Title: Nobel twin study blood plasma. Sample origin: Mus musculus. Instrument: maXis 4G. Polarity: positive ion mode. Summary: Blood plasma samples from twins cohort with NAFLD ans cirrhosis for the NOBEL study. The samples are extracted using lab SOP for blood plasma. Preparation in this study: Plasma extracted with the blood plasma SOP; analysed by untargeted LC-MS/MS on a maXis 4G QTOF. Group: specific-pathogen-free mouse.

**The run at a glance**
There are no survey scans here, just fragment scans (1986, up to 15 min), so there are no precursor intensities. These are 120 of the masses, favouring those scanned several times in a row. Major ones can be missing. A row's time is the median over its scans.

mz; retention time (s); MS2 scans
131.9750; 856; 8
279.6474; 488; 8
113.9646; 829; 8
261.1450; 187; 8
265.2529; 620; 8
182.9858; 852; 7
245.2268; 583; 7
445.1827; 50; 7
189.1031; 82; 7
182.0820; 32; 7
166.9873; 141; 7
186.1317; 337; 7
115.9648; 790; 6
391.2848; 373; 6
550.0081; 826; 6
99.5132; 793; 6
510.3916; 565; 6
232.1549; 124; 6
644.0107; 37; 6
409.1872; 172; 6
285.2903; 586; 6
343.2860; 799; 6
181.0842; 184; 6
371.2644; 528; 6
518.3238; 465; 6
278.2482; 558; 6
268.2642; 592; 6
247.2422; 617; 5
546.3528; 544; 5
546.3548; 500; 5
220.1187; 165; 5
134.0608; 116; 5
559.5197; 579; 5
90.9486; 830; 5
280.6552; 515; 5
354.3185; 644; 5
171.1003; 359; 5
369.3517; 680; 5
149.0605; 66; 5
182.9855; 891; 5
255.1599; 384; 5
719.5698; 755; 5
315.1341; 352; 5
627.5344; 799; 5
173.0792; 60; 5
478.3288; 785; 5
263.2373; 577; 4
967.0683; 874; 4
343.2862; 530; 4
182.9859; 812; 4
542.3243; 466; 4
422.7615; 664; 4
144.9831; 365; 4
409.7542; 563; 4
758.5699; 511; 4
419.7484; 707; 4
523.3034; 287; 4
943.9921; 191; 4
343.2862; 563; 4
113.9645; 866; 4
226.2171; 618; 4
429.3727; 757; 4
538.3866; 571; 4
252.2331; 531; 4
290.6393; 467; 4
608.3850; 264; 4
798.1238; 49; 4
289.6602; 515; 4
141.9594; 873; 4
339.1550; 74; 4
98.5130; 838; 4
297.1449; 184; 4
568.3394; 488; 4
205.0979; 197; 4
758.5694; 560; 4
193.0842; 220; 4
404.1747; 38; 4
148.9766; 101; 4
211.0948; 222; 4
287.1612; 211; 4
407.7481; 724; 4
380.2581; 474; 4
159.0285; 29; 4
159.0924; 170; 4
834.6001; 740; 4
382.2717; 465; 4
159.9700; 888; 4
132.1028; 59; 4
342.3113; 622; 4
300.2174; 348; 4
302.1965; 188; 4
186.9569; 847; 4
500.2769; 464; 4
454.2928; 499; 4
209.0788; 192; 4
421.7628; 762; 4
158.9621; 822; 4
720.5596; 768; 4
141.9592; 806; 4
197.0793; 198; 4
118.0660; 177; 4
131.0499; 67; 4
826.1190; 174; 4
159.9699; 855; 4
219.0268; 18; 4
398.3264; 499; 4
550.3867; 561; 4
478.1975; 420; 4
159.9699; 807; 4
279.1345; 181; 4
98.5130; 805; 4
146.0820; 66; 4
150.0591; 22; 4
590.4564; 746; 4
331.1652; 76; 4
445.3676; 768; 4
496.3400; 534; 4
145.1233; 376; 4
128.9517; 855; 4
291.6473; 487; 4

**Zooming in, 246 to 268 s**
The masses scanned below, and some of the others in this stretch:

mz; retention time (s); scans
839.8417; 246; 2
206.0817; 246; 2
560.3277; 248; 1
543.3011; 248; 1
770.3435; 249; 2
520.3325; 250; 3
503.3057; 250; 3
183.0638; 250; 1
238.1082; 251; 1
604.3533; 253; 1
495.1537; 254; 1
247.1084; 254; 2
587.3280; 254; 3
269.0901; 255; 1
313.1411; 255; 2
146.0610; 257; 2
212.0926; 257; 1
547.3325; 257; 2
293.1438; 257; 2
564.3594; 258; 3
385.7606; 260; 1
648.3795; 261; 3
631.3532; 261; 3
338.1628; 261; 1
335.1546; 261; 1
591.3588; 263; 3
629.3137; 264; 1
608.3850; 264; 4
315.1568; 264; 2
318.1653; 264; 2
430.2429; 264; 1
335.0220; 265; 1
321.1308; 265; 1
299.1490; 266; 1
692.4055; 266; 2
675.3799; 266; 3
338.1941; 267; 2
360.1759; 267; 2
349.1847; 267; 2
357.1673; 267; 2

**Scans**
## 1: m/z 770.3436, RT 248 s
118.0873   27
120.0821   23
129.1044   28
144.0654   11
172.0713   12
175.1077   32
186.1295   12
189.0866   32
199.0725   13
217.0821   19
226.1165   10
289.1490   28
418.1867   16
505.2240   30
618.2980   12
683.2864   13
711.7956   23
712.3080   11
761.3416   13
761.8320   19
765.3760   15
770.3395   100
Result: Fragments with one fitting formula: 120.0821 C8H10N+, 118.0873 C5H12NO2+. No formula scored well. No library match.

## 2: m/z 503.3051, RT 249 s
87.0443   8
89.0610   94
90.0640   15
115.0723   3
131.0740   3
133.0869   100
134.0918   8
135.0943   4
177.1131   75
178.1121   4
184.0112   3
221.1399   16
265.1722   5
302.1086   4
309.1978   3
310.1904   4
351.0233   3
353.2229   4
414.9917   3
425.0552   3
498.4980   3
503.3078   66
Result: undecaethylene glycol, C22H46O12, [M+H]+, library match (level 2). SMILES OCCOCCOCCOCCOCCOCCOCCOCCOCCOCCOCCO.
Annotated peaks:
- m/z 87.0443 C4H7O2+
- m/z 89.0610 C4H9O2+ from *CCOCCO
- m/z 133.0869 C6H13O3+ from *CCOCCOCCO
- m/z 177.1131 C8H17O4+ from *CCOCCOCCOCCO
- m/z 221.1399 C10H21O5+ from *CCOCCOCCOCCOCCO
- m/z 503.3078 precursor

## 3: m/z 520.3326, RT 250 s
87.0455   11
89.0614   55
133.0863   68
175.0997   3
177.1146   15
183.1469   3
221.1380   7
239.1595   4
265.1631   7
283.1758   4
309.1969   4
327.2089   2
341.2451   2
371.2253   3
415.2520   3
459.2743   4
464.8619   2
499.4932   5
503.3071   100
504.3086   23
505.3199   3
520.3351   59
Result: Comes out with scan 2, and together they fit one molecule, C22H46O12, as [M+H]+ there and [M+NH4]+ here. [M+NH4]+ of C22H46O12, probably undecaethylene glycol, OCCOCCOCCOCCOCCOCCOCCOCCOCCOCCOCCO. A better scan would help confirm this. (p = 0.78).
Structure candidates for C22H46O12 [M+NH4]+, most likely first:
- undecaethylene glycol, OCCOCCOCCOCCOCCOCCOCCOCCOCCOCCOCCO (78%)
- none of these (22%)
Annotated peaks:
- m/z 87.0455 C4H7O2+
- m/z 133.0863 C6H13O3+ from *CCOCCOCCO
- m/z 503.3071 C22H47O12+ (loss of NH3)
- m/z 520.3351 precursor

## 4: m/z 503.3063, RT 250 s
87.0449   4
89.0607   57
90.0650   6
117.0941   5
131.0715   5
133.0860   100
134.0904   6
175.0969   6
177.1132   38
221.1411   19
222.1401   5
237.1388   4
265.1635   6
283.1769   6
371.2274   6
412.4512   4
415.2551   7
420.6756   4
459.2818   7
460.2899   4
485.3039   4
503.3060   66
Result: Formula C22H46O12, ion [M+H]+. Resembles undecaethylene glycol (OCCOCCOCCOCCOCCOCCOCCOCCOCCOCCOCCO) but not peak for peak; possibly an isomer.
Annotated peaks:
- m/z 87.0449 C4H7O2+
- m/z 89.0607 C4H9O2+
- m/z 131.0715 C6H11O3+
- m/z 133.0860 C6H13O3+
- m/z 175.0969 C8H15O4+
- m/z 177.1132 C8H17O4+
- m/z 283.1769 C12H27O7+
- m/z 459.2818 C20H43O11+ (loss of C2H4O)
- m/z 503.3060 precursor

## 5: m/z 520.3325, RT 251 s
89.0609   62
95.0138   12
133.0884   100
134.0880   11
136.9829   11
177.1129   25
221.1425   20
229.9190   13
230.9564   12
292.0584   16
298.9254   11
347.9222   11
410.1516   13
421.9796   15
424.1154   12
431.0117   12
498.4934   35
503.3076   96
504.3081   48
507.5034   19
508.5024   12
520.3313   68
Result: Appears at about the same time as scan 2, and the two masses fit one molecule, C22H46O12, as [M+H]+ there and [M+NH4]+ here. Going by this scan only: Precursor loses NH3 to 503.3076. Fragments with one fitting formula: 95.0138 C5H3O2+, 89.0609 C4H9O2+. No formula scored well. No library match.

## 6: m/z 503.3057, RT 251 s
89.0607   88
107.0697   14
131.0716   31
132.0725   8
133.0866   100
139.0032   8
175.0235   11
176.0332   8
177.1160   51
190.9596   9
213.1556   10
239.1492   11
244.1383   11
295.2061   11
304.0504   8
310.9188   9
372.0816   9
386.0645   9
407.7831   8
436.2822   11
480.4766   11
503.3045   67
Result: Fragments with one fitting formula: 133.0866 C6H13O3+, 131.0716 C6H11O3+, 89.0607 C4H9O2+. No formula scored well. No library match.

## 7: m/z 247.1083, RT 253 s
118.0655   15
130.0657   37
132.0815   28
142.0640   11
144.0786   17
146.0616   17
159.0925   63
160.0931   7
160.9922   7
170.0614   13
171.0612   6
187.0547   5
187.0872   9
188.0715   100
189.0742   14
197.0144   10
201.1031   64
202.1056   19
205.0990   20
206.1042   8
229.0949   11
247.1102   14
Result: Level 3: C13H14N2O3 | [M+H]+ | N-Acetyltryptophan or isomer | CC(=O)NC(Cc1c[nH]c2ccccc12)C(=O)O.
Annotated peaks:
- m/z 118.0655 C8H8N+
- m/z 130.0657 C9H8N+
- m/z 132.0815 C9H10N+
- m/z 146.0616 C9H8NO+
- m/z 159.0925 C10H11N2+ (loss of C3H4O3)
- m/z 170.0614 C11H8NO+ (loss of C2H7NO2)
- m/z 187.0872 C11H11N2O+ (loss of C2H4O2)
- m/z 188.0715 C11H10NO2+ (loss of C2H5NO)
- m/z 201.1031 C12H13N2O+ (loss of CH2O2)
- m/z 205.0990 C11H13N2O2+ (loss of C2H2O)
- m/z 247.1102 precursor

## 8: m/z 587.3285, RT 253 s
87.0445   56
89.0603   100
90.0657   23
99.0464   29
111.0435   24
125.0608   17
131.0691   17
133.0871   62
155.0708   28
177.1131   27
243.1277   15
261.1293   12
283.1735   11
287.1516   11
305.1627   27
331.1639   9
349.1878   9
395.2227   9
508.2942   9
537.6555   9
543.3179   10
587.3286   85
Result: Best ion formula, uncertain: C26H51O14+. (p = 0.73).
Annotated peaks:
- m/z 87.0445 C4H7O2+
- m/z 89.0603 C4H9O2+
- m/z 125.0608 C7H9O2+
- m/z 133.0871 C6H13O3+
- m/z 155.0708 C8H11O3+
- m/z 177.1131 C8H17O4+
- m/z 261.1293 C19H17O+
- m/z 287.1516 C14H23O6+
- m/z 305.1627 C14H25O7+
- m/z 349.1878 C16H29O8+
- m/z 587.3286 precursor

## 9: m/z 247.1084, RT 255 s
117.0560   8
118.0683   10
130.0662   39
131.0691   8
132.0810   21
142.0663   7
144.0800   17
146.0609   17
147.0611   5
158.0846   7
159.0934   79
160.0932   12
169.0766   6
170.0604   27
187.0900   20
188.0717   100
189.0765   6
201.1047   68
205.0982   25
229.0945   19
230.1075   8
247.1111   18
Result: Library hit: N-Acetyltryptophan; C13H14N2O3; [M+H]+; CC(=O)NC(Cc1c[nH]c2ccccc12)C(=O)O.
Annotated peaks:
- m/z 117.0560 C5H9O3+
- m/z 130.0662 C9H8N+ indolylmethyl (quinolinium)
- m/z 132.0810 C9H10N+ from *Cc1c[nH]c2ccccc12
- m/z 142.0663 C10H8N+
- m/z 146.0609 C9H8NO+
- m/z 159.0934 C10H11N2+ tryptophan immonium
- m/z 169.0766 C11H9N2+ (loss of C2H6O3)
- m/z 170.0604 C11H8NO+ (loss of C2H7NO2)
- m/z 188.0717 C11H10NO2+ from *C(Cc1c[nH]c2ccccc12)C(=O)O
- m/z 205.0982 C11H13N2O2+ (loss of C2H2O)
- m/z 247.1111 precursor

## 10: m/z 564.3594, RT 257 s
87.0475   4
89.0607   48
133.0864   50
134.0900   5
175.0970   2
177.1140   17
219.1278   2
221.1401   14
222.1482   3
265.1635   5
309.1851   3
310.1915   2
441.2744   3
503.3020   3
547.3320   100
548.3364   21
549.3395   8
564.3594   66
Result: Ion formula C24H54NO13+; adduct and structure open. A better scan would help confirm this. (p = 0.98).
Annotated peaks:
- m/z 89.0607 C4H9O2+
- m/z 133.0864 C6H13O3+
- m/z 177.1140 C8H17O4+
- m/z 221.1401 C10H21O5+
- m/z 564.3594 precursor

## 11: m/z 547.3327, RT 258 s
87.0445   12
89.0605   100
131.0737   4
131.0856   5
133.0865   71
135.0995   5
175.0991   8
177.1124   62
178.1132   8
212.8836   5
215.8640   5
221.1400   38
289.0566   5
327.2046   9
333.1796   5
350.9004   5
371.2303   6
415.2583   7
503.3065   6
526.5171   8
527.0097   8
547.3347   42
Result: Ion formula C24H51O13+; adduct and structure open. (p = 0.99).
Annotated peaks:
- m/z 87.0445 C4H7O2+
- m/z 89.0605 C4H9O2+
- m/z 131.0856 C10H11+
- m/z 133.0865 C6H13O3+
- m/z 177.1124 C8H17O4+
- m/z 221.1400 C10H21O5+
- m/z 327.2046 C14H31O8+
- m/z 371.2303 C16H35O9+
- m/z 503.3065 C22H47O12+ (loss of C2H4O)
- m/z 547.3347 precursor

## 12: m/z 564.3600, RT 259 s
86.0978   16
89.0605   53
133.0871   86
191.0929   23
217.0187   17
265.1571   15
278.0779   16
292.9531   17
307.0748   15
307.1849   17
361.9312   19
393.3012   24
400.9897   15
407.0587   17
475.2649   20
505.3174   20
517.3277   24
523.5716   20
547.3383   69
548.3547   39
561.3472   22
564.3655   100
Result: Best ion formula, uncertain: C24H54NO13+.

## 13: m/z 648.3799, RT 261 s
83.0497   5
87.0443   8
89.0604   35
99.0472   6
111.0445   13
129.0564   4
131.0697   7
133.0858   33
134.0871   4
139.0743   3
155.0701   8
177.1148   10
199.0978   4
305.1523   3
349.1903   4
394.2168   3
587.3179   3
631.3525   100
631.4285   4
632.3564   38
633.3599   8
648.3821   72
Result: Best ion formula, uncertain: C28H58NO15+. A better scan would help confirm this.

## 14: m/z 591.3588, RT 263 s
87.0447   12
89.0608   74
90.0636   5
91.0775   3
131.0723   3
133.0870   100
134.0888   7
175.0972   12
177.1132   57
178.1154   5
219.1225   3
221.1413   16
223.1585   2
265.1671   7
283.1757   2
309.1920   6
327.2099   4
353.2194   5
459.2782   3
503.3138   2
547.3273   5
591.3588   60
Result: Tentative: HO-PEG13-OH (C26H54O14, [M+H]+), C(COCCOCCOCCOCCOCCOCCOCCOCCOCCO)OCCOCCOCCO, or a close isomer.
Annotated peaks:
- m/z 87.0447 C4H7O2+
- m/z 89.0608 C4H9O2+
- m/z 133.0870 C6H13O3+
- m/z 175.0972 C8H15O4+
- m/z 177.1132 C8H17O4+
- m/z 265.1671 C12H25O6+
- m/z 591.3588 precursor

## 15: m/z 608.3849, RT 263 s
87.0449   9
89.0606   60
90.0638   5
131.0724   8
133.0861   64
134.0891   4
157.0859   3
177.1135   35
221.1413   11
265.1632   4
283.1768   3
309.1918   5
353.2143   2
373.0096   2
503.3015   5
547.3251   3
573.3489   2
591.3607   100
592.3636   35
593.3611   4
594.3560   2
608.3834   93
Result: Elutes with scan 14, and together they fit one molecule, C26H54O14, as [M+H]+ there and [M+NH4]+ here. The ion is then C26H58NO14+.
Annotated peaks:
- m/z 87.0449 C4H7O2+
- m/z 89.0606 C4H9O2+
- m/z 133.0861 C6H13O3+
- m/z 177.1135 C8H17O4+
- m/z 221.1413 C13H19NO2+•
- m/z 309.1918 C14H29O7+
- m/z 591.3607 C26H55O14+ (loss of NH3)
- m/z 608.3834 precursor

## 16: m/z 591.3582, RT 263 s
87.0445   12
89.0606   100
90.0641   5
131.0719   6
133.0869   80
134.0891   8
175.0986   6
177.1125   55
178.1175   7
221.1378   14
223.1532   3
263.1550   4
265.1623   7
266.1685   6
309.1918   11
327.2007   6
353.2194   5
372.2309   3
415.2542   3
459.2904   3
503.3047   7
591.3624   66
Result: Tentative: HO-PEG13-OH (C26H54O14, [M+H]+), C(COCCOCCOCCOCCOCCOCCOCCOCCOCCO)OCCOCCOCCO, or a close isomer.
Annotated peaks:
- m/z 87.0445 C4H7O2+
- m/z 89.0606 C4H9O2+
- m/z 131.0719 C6H11O3+
- m/z 133.0869 C6H13O3+
- m/z 177.1125 C8H17O4+
- m/z 591.3624 precursor

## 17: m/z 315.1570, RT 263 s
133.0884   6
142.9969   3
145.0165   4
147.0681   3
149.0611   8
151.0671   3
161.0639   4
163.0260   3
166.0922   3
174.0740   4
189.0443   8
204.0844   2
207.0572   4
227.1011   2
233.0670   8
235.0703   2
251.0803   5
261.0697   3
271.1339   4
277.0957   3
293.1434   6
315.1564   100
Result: Best ion formula, uncertain: C17H24NaO4+. This ion alone may not settle the call.

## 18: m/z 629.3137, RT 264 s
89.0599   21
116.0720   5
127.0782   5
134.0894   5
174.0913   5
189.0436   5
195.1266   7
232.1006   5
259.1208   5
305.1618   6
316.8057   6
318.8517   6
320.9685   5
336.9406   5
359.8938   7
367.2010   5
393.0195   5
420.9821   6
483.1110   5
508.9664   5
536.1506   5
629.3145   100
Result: Appears at about the same time as scan 14, and the two masses fit one molecule, C26H54O14, as [M+H]+ there and [M+K]+ here. The ion is then C26H54KO14+.

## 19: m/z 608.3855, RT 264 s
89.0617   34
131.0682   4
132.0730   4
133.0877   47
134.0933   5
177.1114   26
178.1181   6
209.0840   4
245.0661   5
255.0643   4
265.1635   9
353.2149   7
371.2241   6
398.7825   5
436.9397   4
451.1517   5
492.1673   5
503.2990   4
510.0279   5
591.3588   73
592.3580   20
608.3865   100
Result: Elutes with scan 14, and together they fit one molecule, C26H54O14, as [M+H]+ there and [M+NH4]+ here. The ion is then C26H58NO14+.

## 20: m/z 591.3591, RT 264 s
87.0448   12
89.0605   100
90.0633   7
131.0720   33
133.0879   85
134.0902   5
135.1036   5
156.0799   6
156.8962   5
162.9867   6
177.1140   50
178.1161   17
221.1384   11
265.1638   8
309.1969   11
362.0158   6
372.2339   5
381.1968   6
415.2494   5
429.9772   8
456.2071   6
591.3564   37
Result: [M+H]+ of C26H54O14, probably HO-PEG13-OH, OCCOCCOCCOCCOCCOCCOCCOCCOCCOCCOCCOCCOCCO. A better scan would help confirm this. (p = 0.78).
Structure candidates for C26H54O14 [M+H]+, most likely first:
- HO-PEG13-OH, OCCOCCOCCOCCOCCOCCOCCOCCOCCOCCOCCOCCOCCO (78%)
- none of these (22%)
Annotated peaks:
- m/z 87.0448 C4H7O2+
- m/z 89.0605 C4H9O2+ from *CCOCCO
- m/z 177.1140 C8H17O4+ from *CCOCCOCCOCCO
- m/z 221.1384 C10H21O5+ from *CCOCCOCCOCCOCCO
- m/z 591.3564 precursor

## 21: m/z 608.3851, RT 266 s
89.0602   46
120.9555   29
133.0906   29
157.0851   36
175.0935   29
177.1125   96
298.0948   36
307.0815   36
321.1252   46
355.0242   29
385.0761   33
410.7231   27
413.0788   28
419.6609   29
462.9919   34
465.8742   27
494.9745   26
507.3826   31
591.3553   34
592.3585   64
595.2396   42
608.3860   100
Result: Elutes with scan 20, and the two masses fit one molecule, C26H54O14, as [M+H]+ there and [M+NH4]+ here. So this ion is probably C26H58NO14+.

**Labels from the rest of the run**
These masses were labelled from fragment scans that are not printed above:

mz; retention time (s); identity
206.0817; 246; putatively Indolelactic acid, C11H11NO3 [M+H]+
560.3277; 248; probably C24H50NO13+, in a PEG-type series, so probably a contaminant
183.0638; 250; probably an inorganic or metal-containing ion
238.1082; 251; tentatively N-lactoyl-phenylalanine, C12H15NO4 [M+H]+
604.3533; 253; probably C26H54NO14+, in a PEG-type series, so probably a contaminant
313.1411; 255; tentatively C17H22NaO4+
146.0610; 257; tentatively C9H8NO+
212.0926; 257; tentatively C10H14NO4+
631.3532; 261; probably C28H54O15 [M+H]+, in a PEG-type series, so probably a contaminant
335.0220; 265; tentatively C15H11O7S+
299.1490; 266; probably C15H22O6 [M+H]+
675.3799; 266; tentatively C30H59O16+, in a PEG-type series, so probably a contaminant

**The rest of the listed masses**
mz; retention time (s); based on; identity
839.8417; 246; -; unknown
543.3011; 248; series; likely a PEG-type polymer or detergent, in a series 44.026 Da apart in neutral mass
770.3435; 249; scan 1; unknown
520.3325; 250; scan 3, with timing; probably [M+NH4]+ of the molecule that gives 503.3057 (putatively undecaethylene glycol), usually a lab contaminant
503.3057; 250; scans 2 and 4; putatively undecaethylene glycol, C22H46O12 [M+H]+, usually a lab contaminant
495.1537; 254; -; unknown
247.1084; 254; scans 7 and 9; putatively N-Acetyltryptophan, C13H14N2O3 [M+H]+
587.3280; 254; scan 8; tentatively C26H51O14+, in a PEG-type series, so probably a contaminant
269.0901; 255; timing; probably [M+Na]+ of the molecule that gives 247.1084 (putatively N-Acetyltryptophan)
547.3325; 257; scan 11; C24H51O13+, in a PEG-type series, so probably a contaminant
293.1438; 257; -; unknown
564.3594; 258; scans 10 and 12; probably C24H54NO13+, in a PEG-type series, so probably a contaminant
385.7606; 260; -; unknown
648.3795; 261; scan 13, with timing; probably [M+NH4]+ of the molecule that gives 631.3532 (C28H54O15), in a PEG-type series, so probably a contaminant
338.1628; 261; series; likely a PEG-type polymer or detergent, in a series 44.026 Da apart in neutral mass
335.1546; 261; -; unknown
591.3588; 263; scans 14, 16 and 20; likely HO-PEG13-OH, C26H54O14 [M+H]+, usually a lab contaminant
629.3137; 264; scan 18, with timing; probably [M+K]+ of the molecule that gives 591.3588 (likely HO-PEG13-OH), usually a lab contaminant
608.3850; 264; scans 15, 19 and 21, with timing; probably [M+NH4]+ of the molecule that gives 591.3588 (likely HO-PEG13-OH), usually a lab contaminant
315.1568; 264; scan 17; tentatively C17H24NaO4+
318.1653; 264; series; likely a PEG-type polymer or detergent, in a series 44.026 Da apart in neutral mass
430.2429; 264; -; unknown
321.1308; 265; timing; probably [M+Na]+ of the molecule that gives 299.1490 (C15H22O6)
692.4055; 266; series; likely a PEG-type polymer or detergent, in a series 44.026 Da apart in neutral mass
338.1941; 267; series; likely a PEG-type polymer or detergent, in a series 44.026 Da apart in neutral mass
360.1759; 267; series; likely a PEG-type polymer or detergent, in a series 44.026 Da apart in neutral mass
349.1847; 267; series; likely a PEG-type polymer or detergent, in a series 44.026 Da apart in neutral mass
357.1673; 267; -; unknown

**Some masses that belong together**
- At 250 s, 2 masses probably come from one molecule, putatively undecaethylene glycol (C22H46O12), usually a lab contaminant: 503.3057 [M+H]+ and 520.3325 [M+NH4]+.
- At 254 s, 2 masses probably come from one molecule, putatively N-Acetyltryptophan (C13H14N2O3): 247.1084 [M+H]+ and 269.0901 [M+Na]+.
- At 261 s, 2 masses probably come from one molecule, C28H54O15, in a PEG-type series, so probably a contaminant: 631.3532 [M+H]+ and 648.3795 [M+NH4]+.
- At 263 s, 3 masses probably come from one molecule, likely HO-PEG13-OH (C26H54O14), usually a lab contaminant: 591.3588 [M+H]+, 608.3850 [M+NH4]+ and 629.3137 [M+K]+.
- At 266 s, 2 masses probably come from one molecule, C15H22O6: 299.1490 [M+H]+ and 321.1308 [M+Na]+.